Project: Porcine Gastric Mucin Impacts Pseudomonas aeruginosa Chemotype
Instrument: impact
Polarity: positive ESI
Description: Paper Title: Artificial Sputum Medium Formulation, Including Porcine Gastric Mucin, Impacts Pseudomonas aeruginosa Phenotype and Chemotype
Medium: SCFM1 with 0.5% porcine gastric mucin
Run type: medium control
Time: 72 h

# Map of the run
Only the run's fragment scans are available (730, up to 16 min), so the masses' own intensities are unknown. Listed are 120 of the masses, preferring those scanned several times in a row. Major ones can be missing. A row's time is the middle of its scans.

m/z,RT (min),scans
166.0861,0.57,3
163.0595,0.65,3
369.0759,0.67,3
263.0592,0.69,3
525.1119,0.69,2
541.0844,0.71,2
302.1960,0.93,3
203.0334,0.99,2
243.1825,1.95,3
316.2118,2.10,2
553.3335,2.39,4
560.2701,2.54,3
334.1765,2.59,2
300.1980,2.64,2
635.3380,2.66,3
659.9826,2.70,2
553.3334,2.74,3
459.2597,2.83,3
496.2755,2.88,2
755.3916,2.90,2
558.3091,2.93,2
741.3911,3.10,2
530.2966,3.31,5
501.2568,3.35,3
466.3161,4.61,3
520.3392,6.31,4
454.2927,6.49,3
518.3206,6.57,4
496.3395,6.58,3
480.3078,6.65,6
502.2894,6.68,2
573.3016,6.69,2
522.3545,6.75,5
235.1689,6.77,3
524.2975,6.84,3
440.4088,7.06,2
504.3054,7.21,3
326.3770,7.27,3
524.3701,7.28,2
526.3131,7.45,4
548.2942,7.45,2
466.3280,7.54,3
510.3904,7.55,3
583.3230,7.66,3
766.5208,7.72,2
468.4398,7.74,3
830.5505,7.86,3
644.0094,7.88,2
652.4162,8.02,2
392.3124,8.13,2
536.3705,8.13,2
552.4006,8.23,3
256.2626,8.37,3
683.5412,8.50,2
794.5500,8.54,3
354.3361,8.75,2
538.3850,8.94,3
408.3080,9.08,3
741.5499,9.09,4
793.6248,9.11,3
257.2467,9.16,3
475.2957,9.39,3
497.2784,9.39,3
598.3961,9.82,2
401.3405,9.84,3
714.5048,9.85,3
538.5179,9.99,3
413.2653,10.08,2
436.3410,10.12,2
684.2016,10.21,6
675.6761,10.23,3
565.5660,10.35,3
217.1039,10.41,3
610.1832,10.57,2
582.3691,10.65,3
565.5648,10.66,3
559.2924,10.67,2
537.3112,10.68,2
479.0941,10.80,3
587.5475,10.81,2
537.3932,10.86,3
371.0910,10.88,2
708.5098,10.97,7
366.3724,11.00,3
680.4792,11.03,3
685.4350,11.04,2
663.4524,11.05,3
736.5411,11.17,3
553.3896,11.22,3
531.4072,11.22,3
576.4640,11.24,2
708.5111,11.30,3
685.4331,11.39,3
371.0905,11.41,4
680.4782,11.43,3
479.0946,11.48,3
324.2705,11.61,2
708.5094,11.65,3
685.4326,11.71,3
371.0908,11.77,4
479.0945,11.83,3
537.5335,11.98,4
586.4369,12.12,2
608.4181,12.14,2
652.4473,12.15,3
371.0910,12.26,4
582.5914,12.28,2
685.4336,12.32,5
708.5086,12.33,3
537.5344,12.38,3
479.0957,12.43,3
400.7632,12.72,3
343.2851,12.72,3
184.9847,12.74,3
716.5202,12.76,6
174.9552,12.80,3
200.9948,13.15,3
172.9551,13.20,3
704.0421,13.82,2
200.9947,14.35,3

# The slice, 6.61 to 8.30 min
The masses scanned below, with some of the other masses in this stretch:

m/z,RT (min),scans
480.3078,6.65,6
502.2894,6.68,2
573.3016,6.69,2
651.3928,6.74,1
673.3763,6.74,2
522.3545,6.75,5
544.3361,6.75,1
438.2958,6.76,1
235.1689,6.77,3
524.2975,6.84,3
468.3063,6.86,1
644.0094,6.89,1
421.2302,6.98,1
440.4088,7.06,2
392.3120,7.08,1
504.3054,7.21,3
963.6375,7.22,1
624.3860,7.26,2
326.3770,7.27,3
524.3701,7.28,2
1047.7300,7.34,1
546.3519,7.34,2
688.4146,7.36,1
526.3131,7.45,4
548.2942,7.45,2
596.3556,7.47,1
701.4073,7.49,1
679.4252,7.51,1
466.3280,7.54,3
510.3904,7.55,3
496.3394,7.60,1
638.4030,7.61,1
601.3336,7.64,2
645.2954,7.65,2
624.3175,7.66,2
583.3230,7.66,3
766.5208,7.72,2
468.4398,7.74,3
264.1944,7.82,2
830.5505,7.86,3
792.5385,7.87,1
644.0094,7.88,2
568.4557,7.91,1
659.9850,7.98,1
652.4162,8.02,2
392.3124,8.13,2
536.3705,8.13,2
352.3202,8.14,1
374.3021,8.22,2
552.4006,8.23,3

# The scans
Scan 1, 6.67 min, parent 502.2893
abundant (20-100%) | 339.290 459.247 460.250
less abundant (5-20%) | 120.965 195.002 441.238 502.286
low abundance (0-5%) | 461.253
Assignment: Lipid LPE 18:1 (C23H46NO7P, [M+Na]+); chains and positions are not fixed. Another ion of the same compound would help confirm this.
Assigned peaks: m/z 195.002 C3H9NaO6P+; m/z 459.247 C21H41NaO7P+; m/z 502.286 C23H46NNaO7P+ precursor

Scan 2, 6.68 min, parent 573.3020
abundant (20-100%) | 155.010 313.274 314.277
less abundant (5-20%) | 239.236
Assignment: Likely the lipid LPI 16:0 (C25H49O12P, [M+H]+).
Assigned peaks: m/z 155.010 C3H8O5P+; m/z 239.236 C16H31O+; m/z 313.274 C19H37O3+

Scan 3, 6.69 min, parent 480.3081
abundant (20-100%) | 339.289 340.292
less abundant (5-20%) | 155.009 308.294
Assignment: Appears at about the same time as scan 1, and the two masses fit one molecule, C23H46NO7P, as [M+Na]+ there and [M+H]+ here. [M+H]+ of LPE 18:1, C23H46NO7P (rule-based lipid annotation).
Assigned peaks: m/z 155.009 C3H8O5P+; m/z 308.294 C20H38NO+

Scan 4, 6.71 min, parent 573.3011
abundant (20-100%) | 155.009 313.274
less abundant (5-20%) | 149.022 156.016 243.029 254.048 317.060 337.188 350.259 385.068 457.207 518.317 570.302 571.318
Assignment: The ion is C25H50O12P+. A better scan would help confirm this.

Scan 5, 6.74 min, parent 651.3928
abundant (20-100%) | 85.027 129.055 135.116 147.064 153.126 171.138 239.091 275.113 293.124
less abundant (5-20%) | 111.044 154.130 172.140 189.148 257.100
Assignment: C32H59O13+; most likely C32H58O13 as [M+H]+. No structure assigned.
Assigned peaks: m/z 85.027 C4H5O2+; m/z 111.044 C6H7O2+; m/z 129.055 C6H9O3+; m/z 135.116 C10H15+; m/z 147.064 C6H11O4+; m/z 153.126 C10H17O+; m/z 189.148 C10H21O3+; m/z 239.091 C12H15O5+; m/z 257.100 C12H17O6+
Possible structures for C32H58O13 [M+H]+ (probability): 49% Rha-Rha-C10-C10, CCCCCCCC(CC(=O)O)OC(=O)CC(CCCCCCC)OC1OC(C)C(O)C(O)C1OC1OC(C)C(O)C(O)C1O; 8% CCCCCCCC(CC(=O)O)OC(=O)CC(CCCCCCC)OC1OC(C)C(O)C(OC2OC(C)C(O)C(O)C2O)C1O; 43% not listed

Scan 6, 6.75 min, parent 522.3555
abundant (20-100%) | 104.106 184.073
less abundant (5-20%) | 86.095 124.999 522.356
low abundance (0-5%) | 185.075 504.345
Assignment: Level 3: LPC 18:1 | C26H52NO7P | [M+H]+. Double-bond position and branching are not determined.
Assigned peaks: m/z 104.106 C5H14NO+; m/z 124.999 C2H6O4P+; m/z 184.073 C5H15NO4P+; m/z 522.356 C26H53NO7P+ precursor

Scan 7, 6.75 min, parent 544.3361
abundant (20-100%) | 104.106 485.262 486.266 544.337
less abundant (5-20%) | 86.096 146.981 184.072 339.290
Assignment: Elutes with scan 6, and together they fit one molecule, C26H52NO7P, as [M+H]+ there and [M+Na]+ here. [M+Na]+ of C26H52NO7P. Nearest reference: LPC 18:1; the fit is partial. Double-bond position and branching are not determined.
Assigned peaks: m/z 86.096 C5H12N+; m/z 104.106 C5H14NO+; m/z 146.981 C2H5NaO4P+; m/z 339.290 C24H37N+•; m/z 485.262 C23H43NaO7P+; m/z 544.337 C26H52NNaO7P+ precursor

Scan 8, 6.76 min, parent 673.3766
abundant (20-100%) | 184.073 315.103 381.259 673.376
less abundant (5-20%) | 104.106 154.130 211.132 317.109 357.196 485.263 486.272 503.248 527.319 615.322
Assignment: Elutes with scan 5, and the two masses fit one molecule, C32H58O13, as [M+H]+ there and [M+Na]+ here. Going by this scan only: Losses from the precursor: C6H10O4 to 527.319. Fragments with one fitting formula: 104.106 C5H14NO+.

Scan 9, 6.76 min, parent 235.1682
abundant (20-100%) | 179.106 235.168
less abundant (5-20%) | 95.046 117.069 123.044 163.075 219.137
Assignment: Likely 3,5-Ditert-butyl-4-hydroxybenzaldehyde, CC(C)(C)c1cc(C=O)cc(C(C)(C)C)c1O (C15H22O2, [M+H]+).
Assigned peaks: m/z 117.069 C9H9+; m/z 123.044 C7H7O2+; m/z 163.075 C10H11O2+; m/z 179.106 C11H15O2+ (*c1cc(C=O)cc(C(C)(C)C)c1O); m/z 219.137 C14H19O2+; m/z 235.168 C15H23O2+ precursor
Possible structures for C15H22O2 [M+H]+ (probability): 86% 3,5-Ditert-butyl-4-hydroxybenzaldehyde, CC(C)(C)c1cc(C=O)cc(C(C)(C)C)c1O; 5% 3,5-Di-tert-butylsalicylaldehyde, CC(C)(C)c1cc(C=O)c(O)c(C(C)(C)C)c1; 9% not listed

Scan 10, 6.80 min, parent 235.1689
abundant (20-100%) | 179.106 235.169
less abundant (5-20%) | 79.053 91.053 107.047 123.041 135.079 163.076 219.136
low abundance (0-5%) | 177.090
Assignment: C15H23O2+; most likely C15H22O2 as [M+H]+. No structure assigned. A better scan would help confirm this.
Assigned peaks: m/z 79.053 C6H7+; m/z 91.053 C7H7+; m/z 177.090 C11H13O2+; m/z 179.106 C11H15O2+; m/z 219.136 C14H19O2+; m/z 235.169 C15H23O2+ precursor
Possible structures for C15H22O2 [M+H]+ (probability): 19% 3,5-Ditert-butyl-4-hydroxybenzaldehyde, CC(C)(C)c1cc(C=O)cc(C(C)(C)C)c1O; 13% 3,5-Di-tert-butylsalicylaldehyde, CC(C)(C)c1cc(C=O)c(O)c(C(C)(C)C)c1; 68% not listed

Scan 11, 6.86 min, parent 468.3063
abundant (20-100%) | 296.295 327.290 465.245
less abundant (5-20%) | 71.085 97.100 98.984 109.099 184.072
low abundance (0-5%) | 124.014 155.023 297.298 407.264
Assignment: Ion formula probably C22H47NO7P+.

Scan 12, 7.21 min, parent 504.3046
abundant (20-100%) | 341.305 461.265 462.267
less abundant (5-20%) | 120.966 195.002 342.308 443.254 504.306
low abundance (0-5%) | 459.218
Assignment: Lipid LPE 18:0 (C23H48NO7P, [M+Na]+), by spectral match.
Assigned peaks: m/z 195.002 C3H9NaO6P+; m/z 504.306 C23H48NNaO7P+ precursor

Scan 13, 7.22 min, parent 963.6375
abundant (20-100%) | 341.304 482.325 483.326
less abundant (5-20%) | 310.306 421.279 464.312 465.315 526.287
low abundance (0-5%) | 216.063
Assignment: Appears at about the same time as scan 12, and the two masses fit one molecule, C23H48NO7P, as [M+Na]+ there and [2M+H]+ here. So this ion is probably C46H97N2O14P2+.
Assigned peaks: m/z 482.325 C30H44NO4+

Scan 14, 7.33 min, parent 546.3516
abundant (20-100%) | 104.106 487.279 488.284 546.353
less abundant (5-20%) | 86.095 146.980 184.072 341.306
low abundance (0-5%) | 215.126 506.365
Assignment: LPC 18:0, C26H54NO7P, [M+Na]+ (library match). The spectrum gives chain length, not branching or attachment site.
Assigned peaks: m/z 104.106 C5H14NO+; m/z 146.980 C2H5NaO4P+; m/z 341.306 C24H39N+•; m/z 487.279 C23H45NaO7P+; m/z 546.353 C26H54NNaO7P+ precursor

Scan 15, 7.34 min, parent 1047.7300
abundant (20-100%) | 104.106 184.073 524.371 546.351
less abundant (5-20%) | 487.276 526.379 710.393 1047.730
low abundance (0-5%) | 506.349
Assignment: Comes out with scan 14, and the two masses fit one molecule, C26H54NO7P, as [M+Na]+ there and [2M+H]+ here. The ion is then C52H109N2O14P2+.

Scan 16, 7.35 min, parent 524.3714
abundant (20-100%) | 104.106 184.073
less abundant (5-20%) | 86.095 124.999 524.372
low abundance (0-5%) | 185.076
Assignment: Elutes with scan 14, and together they fit one molecule, C26H54NO7P, as [M+Na]+ there and [M+H]+ here. [M+H]+ of LPC 18:0, C26H54NO7P (rule-based lipid annotation). Branching and the place of the chain on the backbone are not determined.
Assigned peaks: m/z 86.095 C5H12N+; m/z 104.106 C5H14NO+; m/z 124.999 C2H6O4P+; m/z 184.073 C5H15NO4P+; m/z 524.372 C26H55NO7P+ precursor

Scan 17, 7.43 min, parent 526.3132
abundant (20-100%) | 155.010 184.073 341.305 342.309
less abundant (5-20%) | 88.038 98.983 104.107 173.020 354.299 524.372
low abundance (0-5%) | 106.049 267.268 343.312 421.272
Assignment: Tentatively the lipid LPS 18:0 (C24H48NO9P, [M+H]+).
Assigned peaks: m/z 88.038 C3H6NO2+; m/z 98.983 H4O4P+; m/z 104.107 C5H14NO+; m/z 106.049 C3H8NO3+; m/z 155.010 C3H8O5P+; m/z 173.020 C3H10O6P+; m/z 184.073 C5H15NO4P+; m/z 267.268 C18H35O+; m/z 341.305 C21H41O3+; m/z 354.299 C21H40NO3+

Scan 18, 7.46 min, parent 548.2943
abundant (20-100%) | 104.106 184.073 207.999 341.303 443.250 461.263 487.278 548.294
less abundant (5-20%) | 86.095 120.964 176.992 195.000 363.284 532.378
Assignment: Elutes with scan 17, and the two masses fit one molecule, C24H48NO9P, as [M+H]+ there and [M+Na]+ here. The ion is then C24H48NNaO9P+.
Assigned peaks: m/z 86.095 C5H12N+; m/z 104.106 C5H14NO+; m/z 176.992 C3H7NaO5P+; m/z 341.303 C21H41O3+; m/z 363.284 C21H40NaO3+; m/z 443.250 C21H41NaO6P+; m/z 487.278 C23H45NaO7P+; m/z 548.294 C24H48NNaO9P+ precursor

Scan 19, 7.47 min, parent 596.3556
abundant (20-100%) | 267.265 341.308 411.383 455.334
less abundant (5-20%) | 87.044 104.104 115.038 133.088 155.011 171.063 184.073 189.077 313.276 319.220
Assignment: Losses from the precursor: C2H8NO4P to 455.334. Fragments with one fitting formula: 115.038 C5H7O3+, 87.044 C4H7O2+.

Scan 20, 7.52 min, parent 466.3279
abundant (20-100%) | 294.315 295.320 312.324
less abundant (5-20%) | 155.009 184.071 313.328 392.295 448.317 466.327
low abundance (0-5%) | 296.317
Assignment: C23H49NO6P+; most likely C23H48NO6P as [M+H]+. No structure assigned. Class: Glycerophospholipids.
Assigned peaks: m/z 155.009 C3H8O5P+; m/z 294.315 C20H40N+; m/z 312.324 C20H42NO+; m/z 448.317 C23H47NO5P+; m/z 466.327 C23H49NO6P+ precursor
Possible structures for C23H48NO6P [M+H]+ (probability): 9% CCCCCCCCC=CCCCCCCCCNCCOP(=O)(O)OCC(O)CO (in silico); 91% not listed

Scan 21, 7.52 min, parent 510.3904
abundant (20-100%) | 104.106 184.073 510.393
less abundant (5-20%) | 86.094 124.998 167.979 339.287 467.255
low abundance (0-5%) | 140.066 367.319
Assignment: Fragments with one fitting formula: 104.106 C5H14NO+. Candidate ion formulas, none certain: C28H52N3O5+ 0.32. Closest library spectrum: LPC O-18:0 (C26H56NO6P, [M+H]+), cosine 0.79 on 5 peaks; too weak to name it.

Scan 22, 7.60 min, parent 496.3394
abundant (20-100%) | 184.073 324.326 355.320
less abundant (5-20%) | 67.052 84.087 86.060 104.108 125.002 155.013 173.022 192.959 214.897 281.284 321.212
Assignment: Ion formula probably C24H51NO7P+.
Assigned peaks: m/z 86.060 C4H8NO+; m/z 184.073 C5H15NO4P+; m/z 324.326 C21H42NO+; m/z 355.320 C22H43O3+

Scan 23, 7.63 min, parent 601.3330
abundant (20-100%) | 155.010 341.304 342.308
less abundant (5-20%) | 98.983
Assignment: Likely the lipid LPI 18:0 (C27H53O12P, [M+H]+).
Assigned peaks: m/z 155.010 C3H8O5P+; m/z 341.304 C21H41O3+

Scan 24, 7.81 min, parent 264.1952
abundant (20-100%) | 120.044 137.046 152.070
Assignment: C16H26NO2+; most likely C16H25NO2 as [M+H]+. No structure assigned. Class: Benzene and substituted derivatives.
Assigned peaks: m/z 120.044 C7H6NO+; m/z 137.046 C7H7NO2+•; m/z 152.070 C8H10NO2+

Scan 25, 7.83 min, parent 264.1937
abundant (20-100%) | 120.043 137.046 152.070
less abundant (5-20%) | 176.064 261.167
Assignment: C16H26NO2+; most likely C16H25NO2 as [M+H]+. No structure assigned.
Assigned peaks: m/z 120.043 C7H6NO+; m/z 137.046 C7H7NO2+•; m/z 152.070 C8H10NO2+

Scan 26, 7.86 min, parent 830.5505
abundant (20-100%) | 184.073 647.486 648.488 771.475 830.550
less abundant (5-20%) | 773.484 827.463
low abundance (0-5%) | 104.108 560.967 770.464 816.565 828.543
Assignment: Likely the lipid PC 34:1;O3 (C42H82NO11P, [M+Na]+).
Assigned peaks: m/z 771.475 C39H73NaO11P+

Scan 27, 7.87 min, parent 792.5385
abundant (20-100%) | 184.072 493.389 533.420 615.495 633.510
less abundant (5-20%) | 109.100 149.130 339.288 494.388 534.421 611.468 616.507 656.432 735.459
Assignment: Fragments with one fitting formula: 109.100 C8H13+.

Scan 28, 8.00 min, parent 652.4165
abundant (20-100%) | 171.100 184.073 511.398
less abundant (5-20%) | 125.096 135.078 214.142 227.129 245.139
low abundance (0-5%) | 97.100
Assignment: The ion is C32H63NO10P+. Class: Glycerophospholipids.
Assigned peaks: m/z 97.100 C7H13+; m/z 125.096 C8H13O+; m/z 171.100 C9H15O3+; m/z 184.073 C5H15NO4P+; m/z 214.142 C11H20NO3+; m/z 511.398 C30H55O6+

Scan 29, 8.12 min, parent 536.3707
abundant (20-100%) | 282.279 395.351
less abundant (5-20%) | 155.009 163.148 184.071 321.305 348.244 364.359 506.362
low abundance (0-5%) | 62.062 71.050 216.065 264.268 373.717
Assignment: The ion is C27H55NO7P+.
Assigned peaks: m/z 155.009 C3H8O5P+; m/z 163.148 C12H19+; m/z 264.268 C18H34N+; m/z 282.279 C18H36NO+; m/z 395.351 C25H47O3+

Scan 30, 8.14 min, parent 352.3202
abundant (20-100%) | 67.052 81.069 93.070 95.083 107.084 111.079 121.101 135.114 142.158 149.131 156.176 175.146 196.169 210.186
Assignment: The ion is C22H42NO2+.
Assigned peaks: m/z 81.069 C6H9+; m/z 93.070 C7H9+; m/z 107.084 C8H11+; m/z 111.079 C7H11O+; m/z 121.101 C9H13+; m/z 142.158 C9H20N+; m/z 149.131 C11H17+; m/z 175.146 C13H19+; m/z 196.169 C12H22NO+

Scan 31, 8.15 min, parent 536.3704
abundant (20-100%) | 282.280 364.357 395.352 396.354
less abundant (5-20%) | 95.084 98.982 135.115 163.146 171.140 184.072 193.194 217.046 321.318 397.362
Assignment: Ion formula probably C27H55NO7P+.

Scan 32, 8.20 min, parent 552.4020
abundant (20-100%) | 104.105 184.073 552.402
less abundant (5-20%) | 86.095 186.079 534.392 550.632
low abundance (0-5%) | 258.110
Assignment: lysophosphatidylcholine; LPC 20:0; C28H58NO7P; [M+H]+.
Assigned peaks: m/z 104.105 C5H14NO+; m/z 184.073 C5H15NO4P+; m/z 552.402 C28H59NO7P+ precursor

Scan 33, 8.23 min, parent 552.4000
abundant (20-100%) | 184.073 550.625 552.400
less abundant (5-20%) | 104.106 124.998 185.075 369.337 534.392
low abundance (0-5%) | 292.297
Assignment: Lipid: LPC 20:0 (C28H58NO7P, [M+H]+).
Assigned peaks: m/z 104.106 C5H14NO+; m/z 124.998 C2H6O4P+; m/z 184.073 C5H15NO4P+; m/z 292.297 C20H38N+; m/z 369.337 C26H43N+•; m/z 552.400 C28H59NO7P+ precursor

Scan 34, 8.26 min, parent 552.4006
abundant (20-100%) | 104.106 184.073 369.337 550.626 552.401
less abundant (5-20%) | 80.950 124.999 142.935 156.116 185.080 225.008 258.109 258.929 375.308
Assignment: lysophosphatidylcholine; LPC 20:0; C28H58NO7P; [M+H]+.
Assigned peaks: m/z 104.106 C5H14NO+; m/z 124.999 C2H6O4P+; m/z 184.073 C5H15NO4P+; m/z 185.080 C9H13O4+; m/z 369.337 C26H43N+•; m/z 552.401 C28H59NO7P+ precursor

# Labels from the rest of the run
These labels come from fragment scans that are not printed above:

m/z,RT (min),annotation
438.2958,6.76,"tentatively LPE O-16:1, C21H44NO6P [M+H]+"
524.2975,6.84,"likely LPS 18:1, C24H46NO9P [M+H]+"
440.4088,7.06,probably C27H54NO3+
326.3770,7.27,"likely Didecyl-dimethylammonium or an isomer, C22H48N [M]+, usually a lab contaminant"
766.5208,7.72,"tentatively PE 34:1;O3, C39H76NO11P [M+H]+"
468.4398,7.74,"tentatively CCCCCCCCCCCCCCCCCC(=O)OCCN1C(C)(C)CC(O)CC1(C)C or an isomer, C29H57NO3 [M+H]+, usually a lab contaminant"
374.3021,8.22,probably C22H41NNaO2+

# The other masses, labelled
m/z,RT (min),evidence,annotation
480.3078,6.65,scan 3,"LPE 18:1, C23H46NO7P [M+H]+"
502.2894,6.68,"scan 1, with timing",probably [M+Na]+ of the molecule that gives 480.3078 (LPE 18:1)
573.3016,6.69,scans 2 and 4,"likely LPI 16:0, C25H49O12P [M+H]+"
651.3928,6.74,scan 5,probably C32H58O13 [M+H]+
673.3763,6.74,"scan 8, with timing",probably [M+Na]+ of the molecule that gives 651.3928 (C32H58O13)
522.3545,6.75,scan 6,"LPC 18:1, C26H52NO7P [M+H]+"
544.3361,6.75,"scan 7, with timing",probably [M+Na]+ of the molecule that gives 522.3545 (LPC 18:1)
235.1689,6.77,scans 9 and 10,"likely 3,5-Ditert-butyl-4-hydroxybenzaldehyde, C15H22O2 [M+H]+, usually a lab contaminant"
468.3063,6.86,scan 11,tentatively C22H47NO7P+
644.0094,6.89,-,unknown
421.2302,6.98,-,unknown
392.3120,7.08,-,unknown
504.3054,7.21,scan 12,"putatively LPE 18:0, C23H48NO7P [M+Na]+"
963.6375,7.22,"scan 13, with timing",probably [2M+H]+ of the molecule that gives 504.3054 (putatively LPE 18:0)
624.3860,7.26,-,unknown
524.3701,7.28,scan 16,"LPC 18:0, C26H54NO7P [M+H]+"
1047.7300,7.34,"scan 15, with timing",probably [2M+H]+ of the molecule that gives 524.3701 (LPC 18:0)
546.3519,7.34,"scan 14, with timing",probably [M+Na]+ of the molecule that gives 524.3701 (LPC 18:0)
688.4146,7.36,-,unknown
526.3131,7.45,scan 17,"tentatively LPS 18:0, C24H48NO9P [M+H]+"
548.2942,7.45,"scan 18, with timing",probably [M+Na]+ of the molecule that gives 526.3131 (tentatively LPS 18:0)
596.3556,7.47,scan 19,unknown
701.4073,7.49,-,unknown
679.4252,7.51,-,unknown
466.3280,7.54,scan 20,probably C23H48NO6P [M+H]+
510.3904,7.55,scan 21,unknown
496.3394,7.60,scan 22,tentatively C24H51NO7P+
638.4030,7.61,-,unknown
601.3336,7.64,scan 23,"likely LPI 18:0, C27H53O12P [M+H]+"
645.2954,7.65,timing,probably [M+2Na-H]+ of the molecule that gives 601.3336 (likely LPI 18:0)
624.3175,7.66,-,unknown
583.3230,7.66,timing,probably [M+H-H2O]+ of the molecule that gives 601.3336 (likely LPI 18:0)
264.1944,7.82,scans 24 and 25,probably C16H25NO2 [M+H]+
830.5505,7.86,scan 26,"likely PC 34:1;O3, C42H82NO11P [M+Na]+"
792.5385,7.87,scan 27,unknown
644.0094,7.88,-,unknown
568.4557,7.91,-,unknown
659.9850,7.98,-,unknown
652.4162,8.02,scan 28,C32H63NO10P+
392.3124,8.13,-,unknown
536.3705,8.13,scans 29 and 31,C27H55NO7P+
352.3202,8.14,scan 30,C22H42NO2+
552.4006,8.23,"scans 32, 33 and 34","LPC 20:0, C28H58NO7P [M+H]+"

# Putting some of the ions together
- At 6.65 min, 2 masses probably come from one molecule, LPE 18:1 (C23H46NO7P): 480.3078 [M+H]+ and 502.2894 [M+Na]+.
- At 6.74 min, 2 masses probably come from one molecule, C32H58O13: 651.3928 [M+H]+ and 673.3763 [M+Na]+.
- At 6.75 min, 2 masses probably come from one molecule, LPC 18:1 (C26H52NO7P): 522.3545 [M+H]+ and 544.3361 [M+Na]+.
- At 7.21 min, 2 masses probably come from one molecule, putatively LPE 18:0 (C23H48NO7P): 504.3054 [M+Na]+ and 963.6375 [2M+H]+.
- At 7.28 min, 3 masses probably come from one molecule, LPC 18:0 (C26H54NO7P): 524.3701 [M+H]+, 546.3519 [M+Na]+ and 1047.7300 [2M+H]+.
- At 7.45 min, 2 masses probably come from one molecule, tentatively LPS 18:0 (C24H48NO9P): 526.3131 [M+H]+ and 548.2942 [M+Na]+.
- At 7.64 min, 3 masses probably come from one molecule, likely LPI 18:0 (C27H53O12P): 601.3336 [M+H]+, 583.3230 [M+H-H2O]+ and 645.2954 [M+2Na-H]+.